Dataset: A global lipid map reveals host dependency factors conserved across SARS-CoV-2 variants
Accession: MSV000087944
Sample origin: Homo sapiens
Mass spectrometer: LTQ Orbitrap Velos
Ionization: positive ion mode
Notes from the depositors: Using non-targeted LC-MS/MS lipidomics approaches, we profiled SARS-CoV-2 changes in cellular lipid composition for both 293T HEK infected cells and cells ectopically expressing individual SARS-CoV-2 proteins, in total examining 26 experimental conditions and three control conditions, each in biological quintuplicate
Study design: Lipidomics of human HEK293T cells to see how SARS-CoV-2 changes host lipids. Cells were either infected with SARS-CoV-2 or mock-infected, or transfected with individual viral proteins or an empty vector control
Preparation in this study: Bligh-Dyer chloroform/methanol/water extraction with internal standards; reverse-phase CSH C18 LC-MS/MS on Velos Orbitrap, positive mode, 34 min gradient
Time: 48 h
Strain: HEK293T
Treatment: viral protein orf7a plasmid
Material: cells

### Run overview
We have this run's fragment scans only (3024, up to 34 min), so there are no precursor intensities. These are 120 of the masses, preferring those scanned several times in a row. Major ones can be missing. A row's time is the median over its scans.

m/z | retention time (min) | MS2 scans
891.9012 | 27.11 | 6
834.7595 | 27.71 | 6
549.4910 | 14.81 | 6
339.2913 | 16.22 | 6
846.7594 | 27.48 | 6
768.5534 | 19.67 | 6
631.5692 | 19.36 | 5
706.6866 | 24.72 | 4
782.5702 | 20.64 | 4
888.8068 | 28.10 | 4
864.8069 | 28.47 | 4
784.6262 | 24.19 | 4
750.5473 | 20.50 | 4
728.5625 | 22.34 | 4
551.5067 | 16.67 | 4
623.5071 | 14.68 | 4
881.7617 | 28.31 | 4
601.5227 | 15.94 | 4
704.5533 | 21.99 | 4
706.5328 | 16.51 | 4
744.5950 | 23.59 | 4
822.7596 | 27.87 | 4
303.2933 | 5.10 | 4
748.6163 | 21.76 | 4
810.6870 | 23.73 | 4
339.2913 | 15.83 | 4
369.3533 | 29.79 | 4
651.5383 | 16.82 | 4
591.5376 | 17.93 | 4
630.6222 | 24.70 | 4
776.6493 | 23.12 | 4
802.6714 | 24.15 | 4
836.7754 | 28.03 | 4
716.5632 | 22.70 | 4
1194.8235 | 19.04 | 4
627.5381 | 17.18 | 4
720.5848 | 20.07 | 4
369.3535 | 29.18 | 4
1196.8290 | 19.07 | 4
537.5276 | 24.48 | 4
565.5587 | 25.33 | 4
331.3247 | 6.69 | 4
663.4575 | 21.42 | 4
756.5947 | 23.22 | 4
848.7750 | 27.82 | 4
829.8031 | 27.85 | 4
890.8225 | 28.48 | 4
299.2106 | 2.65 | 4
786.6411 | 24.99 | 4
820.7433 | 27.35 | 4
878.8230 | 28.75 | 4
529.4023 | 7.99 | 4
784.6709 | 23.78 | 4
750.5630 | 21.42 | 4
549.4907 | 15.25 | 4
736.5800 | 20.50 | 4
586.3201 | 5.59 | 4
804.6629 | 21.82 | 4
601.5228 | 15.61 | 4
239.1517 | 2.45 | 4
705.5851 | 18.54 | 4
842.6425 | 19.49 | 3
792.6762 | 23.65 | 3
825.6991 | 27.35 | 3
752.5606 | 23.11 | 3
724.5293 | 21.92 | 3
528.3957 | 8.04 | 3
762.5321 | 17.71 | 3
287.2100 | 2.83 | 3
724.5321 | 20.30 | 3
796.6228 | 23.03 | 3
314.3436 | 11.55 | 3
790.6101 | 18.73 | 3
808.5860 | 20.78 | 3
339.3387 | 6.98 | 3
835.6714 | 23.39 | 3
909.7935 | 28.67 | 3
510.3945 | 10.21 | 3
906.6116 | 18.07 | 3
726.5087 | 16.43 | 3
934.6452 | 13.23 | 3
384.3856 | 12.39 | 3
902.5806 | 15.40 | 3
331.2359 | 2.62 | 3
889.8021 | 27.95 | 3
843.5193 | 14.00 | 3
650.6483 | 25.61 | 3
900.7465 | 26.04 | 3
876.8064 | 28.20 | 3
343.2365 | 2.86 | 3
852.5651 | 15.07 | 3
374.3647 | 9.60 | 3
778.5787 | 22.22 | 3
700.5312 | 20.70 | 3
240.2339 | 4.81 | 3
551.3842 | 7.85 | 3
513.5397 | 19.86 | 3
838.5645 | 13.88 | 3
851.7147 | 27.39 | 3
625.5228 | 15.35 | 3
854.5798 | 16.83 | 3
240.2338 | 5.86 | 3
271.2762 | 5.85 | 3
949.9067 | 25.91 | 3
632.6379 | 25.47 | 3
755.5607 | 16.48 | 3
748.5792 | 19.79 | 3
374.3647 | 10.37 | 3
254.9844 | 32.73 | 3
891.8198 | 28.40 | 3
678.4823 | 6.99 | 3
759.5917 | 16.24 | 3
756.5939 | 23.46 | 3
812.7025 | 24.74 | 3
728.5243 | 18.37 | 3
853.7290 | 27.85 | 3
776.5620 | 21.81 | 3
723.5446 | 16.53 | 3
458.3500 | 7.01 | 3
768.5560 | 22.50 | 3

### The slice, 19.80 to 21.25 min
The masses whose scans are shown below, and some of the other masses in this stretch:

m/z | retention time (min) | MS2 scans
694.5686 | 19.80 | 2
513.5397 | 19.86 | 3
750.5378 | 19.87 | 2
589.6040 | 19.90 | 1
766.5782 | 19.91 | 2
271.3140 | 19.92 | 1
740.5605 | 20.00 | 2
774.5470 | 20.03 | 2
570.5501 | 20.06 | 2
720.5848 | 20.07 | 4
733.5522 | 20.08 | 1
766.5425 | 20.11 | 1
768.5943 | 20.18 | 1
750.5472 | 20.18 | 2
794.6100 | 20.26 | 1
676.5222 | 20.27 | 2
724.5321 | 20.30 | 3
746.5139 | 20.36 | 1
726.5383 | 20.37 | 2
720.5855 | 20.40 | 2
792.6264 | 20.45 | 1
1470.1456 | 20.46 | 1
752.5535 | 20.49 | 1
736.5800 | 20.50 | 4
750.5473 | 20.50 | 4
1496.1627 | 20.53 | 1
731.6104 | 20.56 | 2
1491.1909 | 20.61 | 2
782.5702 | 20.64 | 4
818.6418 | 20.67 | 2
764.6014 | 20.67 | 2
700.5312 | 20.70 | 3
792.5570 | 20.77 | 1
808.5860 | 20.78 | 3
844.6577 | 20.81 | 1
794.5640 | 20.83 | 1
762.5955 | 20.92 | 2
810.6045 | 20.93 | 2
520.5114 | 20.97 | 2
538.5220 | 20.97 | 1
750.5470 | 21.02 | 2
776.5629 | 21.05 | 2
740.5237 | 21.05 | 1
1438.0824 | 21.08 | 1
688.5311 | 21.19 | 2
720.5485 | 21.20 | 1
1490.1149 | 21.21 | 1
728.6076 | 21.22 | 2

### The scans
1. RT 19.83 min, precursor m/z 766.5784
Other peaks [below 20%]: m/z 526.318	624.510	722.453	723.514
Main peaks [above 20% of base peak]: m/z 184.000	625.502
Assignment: Ion formula probably C44H81NO7P+. This scan alone may not settle the call.

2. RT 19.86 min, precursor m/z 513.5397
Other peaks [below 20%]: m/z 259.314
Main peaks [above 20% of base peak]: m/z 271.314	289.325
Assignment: Reads as inorganic or metal-containing ion. This scan alone may not settle the call. (p = 0.78)

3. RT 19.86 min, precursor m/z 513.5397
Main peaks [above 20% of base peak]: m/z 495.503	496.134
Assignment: Reads as inorganic or metal-containing ion. This scan alone may not settle the call. (p = 0.78)

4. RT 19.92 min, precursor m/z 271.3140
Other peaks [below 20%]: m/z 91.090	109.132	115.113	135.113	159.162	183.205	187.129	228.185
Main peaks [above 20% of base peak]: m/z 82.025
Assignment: No confident formula. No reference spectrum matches.

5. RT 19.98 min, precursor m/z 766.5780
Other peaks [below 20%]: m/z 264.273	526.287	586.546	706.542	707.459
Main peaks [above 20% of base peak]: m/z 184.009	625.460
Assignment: Ion formula C44H81NO7P+; adduct and structure open. (p = 0.97) Class: Glycerophospholipids. This scan alone may not settle the call.

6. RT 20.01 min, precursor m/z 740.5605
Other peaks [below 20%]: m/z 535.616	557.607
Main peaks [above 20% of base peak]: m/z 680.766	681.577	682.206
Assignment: Ion formula probably C40H80NNaO7P+. This scan alone may not settle the call. Much of the strong signal is not assigned to this ion.

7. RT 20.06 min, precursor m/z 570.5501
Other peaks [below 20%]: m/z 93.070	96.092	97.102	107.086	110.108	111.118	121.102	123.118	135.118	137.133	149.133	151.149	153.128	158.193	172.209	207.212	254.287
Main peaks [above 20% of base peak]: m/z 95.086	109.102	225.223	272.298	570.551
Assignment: By mass alone: 135.118 C10H15+, 123.118 C9H15+, 121.102 C9H13+, 109.102 C8H13+, 95.086 C7H11+. No confident formula. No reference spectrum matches.

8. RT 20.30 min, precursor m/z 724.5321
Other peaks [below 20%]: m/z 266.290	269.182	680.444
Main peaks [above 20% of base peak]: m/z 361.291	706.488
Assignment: Ion formula probably C41H75NO7P+. This scan alone may not settle the call. (p = 0.84)

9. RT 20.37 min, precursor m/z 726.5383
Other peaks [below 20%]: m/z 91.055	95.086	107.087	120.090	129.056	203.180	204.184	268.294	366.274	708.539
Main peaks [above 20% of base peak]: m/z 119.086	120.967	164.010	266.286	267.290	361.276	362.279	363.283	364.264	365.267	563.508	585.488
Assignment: Ion formula probably C41H75NO7P+. What was isolated is the M+2 isotope of that ion.

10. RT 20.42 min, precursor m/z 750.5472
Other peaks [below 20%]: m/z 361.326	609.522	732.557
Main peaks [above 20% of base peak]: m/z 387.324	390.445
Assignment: Ion formula probably C43H77NO7P+. Much of the strong signal is not assigned to this ion.

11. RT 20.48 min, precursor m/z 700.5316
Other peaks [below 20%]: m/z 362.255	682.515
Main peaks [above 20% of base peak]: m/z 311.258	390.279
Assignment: Tentatively the lipid PE 34:1 (C39H76NO8P, [M+H-H2O]+). This scan alone may not settle the call. (p = 0.69)

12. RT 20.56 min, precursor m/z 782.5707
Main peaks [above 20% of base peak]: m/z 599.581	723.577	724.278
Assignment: Ion formula probably C42H82NNaO8P+.

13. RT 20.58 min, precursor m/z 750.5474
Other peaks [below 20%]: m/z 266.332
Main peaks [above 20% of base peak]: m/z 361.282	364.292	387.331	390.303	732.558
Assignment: Ion formula C43H77NO7P+; adduct and structure open. (p = 0.96) Class: Glycerophospholipids. This scan alone may not settle the call.

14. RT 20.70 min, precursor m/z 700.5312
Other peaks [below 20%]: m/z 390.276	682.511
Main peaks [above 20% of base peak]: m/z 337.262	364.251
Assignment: Ion formula C39H75NO7P+; adduct and structure open. (p = 0.97) Class: Glycerophospholipids. This scan alone may not settle the call.

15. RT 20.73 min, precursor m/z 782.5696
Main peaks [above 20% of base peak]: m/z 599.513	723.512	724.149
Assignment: Ion formula C42H82NNaO8P+; adduct and structure open. This scan alone may not settle the call.

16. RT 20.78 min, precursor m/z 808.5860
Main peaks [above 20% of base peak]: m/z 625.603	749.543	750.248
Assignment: Ion formula C44H84NNaO8P+; adduct and structure open. This scan alone may not settle the call.

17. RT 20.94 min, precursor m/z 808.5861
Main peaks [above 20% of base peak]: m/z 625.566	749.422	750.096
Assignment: Ion formula probably C44H84NNaO8P+. This scan alone may not settle the call. Much of the strong signal is not assigned to this ion.

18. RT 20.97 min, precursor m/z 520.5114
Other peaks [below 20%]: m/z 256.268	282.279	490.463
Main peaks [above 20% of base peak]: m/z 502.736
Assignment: Ion formula probably C34H66NO2+. This scan alone may not settle the call. Much of the strong signal is not assigned to this ion.

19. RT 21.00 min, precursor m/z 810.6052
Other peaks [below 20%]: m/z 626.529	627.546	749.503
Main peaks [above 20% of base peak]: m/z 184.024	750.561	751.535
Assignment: Ion formula probably C46H85NO8P+. This scan alone may not settle the call. (p = 0.83)

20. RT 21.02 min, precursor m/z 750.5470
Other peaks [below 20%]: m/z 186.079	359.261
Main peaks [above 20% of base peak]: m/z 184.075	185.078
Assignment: Ion formula probably C43H77NO7P+. (p = 0.82) Class: Glycerophospholipids.

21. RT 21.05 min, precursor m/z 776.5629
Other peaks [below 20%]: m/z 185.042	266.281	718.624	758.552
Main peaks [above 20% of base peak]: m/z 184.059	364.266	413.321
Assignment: Precursor loses H2O to 758.552. Tentatively the lipid PE 40:5 (C45H80NO8P, [M+H-H2O]+). (p = 0.53)

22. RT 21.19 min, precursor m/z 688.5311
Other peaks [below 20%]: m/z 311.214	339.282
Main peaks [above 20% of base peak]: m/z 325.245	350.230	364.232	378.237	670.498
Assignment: Ion formula probably C38H75NO7P+. This scan alone may not settle the call.

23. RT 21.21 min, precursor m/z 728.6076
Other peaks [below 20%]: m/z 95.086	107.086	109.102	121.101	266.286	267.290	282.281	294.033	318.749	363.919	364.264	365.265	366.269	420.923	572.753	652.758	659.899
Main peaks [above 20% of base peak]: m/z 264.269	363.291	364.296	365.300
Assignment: Ion formula probably C42H82NO8+.

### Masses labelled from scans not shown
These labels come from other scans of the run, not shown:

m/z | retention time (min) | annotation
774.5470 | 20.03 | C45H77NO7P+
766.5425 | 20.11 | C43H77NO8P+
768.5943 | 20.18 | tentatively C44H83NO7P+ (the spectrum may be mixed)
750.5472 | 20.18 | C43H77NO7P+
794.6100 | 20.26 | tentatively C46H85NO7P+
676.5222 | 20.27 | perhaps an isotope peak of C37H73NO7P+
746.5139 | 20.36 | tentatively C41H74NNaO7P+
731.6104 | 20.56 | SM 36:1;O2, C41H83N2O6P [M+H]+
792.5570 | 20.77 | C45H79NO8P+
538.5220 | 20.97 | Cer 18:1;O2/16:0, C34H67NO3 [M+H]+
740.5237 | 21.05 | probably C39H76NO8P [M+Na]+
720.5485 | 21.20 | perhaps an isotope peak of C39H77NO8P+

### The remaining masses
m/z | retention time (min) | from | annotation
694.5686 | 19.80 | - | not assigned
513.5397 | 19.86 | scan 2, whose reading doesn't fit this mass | not assigned
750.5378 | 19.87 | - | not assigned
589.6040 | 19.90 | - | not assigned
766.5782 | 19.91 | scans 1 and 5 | tentatively C44H81NO7P+
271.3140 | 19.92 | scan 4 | not assigned
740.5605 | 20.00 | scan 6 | tentatively C40H80NNaO7P+ (the spectrum may be mixed)
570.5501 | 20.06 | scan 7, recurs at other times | not assigned (perhaps background, or a peak's tail)
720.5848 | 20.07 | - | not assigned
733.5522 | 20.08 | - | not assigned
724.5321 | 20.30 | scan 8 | tentatively C41H75NO7P+
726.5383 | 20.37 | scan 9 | perhaps an isotope peak of C41H75NO7P+
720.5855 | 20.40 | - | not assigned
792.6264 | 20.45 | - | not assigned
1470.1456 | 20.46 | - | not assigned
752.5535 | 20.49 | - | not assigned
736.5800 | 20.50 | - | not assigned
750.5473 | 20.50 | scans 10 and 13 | tentatively C43H77NO7P+ (the spectrum may be mixed)
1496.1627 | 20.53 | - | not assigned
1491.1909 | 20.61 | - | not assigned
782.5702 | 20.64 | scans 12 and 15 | tentatively C42H82NNaO8P+
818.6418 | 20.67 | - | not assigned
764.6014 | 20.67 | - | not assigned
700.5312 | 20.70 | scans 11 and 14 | tentatively PE 34:1, C39H76NO8P [M+H-H2O]+
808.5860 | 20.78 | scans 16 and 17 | probably C44H84NNaO8P+
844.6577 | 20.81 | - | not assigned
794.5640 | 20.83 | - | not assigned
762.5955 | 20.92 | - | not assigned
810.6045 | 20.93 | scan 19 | tentatively C46H85NO8P+
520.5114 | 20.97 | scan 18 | tentatively C34H66NO2+ (the spectrum may be mixed)
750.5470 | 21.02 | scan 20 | tentatively C43H77NO7P+
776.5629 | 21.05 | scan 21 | tentatively PE 40:5, C45H80NO8P [M+H-H2O]+
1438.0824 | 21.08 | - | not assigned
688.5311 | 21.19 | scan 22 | tentatively C38H75NO7P+
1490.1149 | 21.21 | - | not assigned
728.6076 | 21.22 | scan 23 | tentatively C42H82NO8+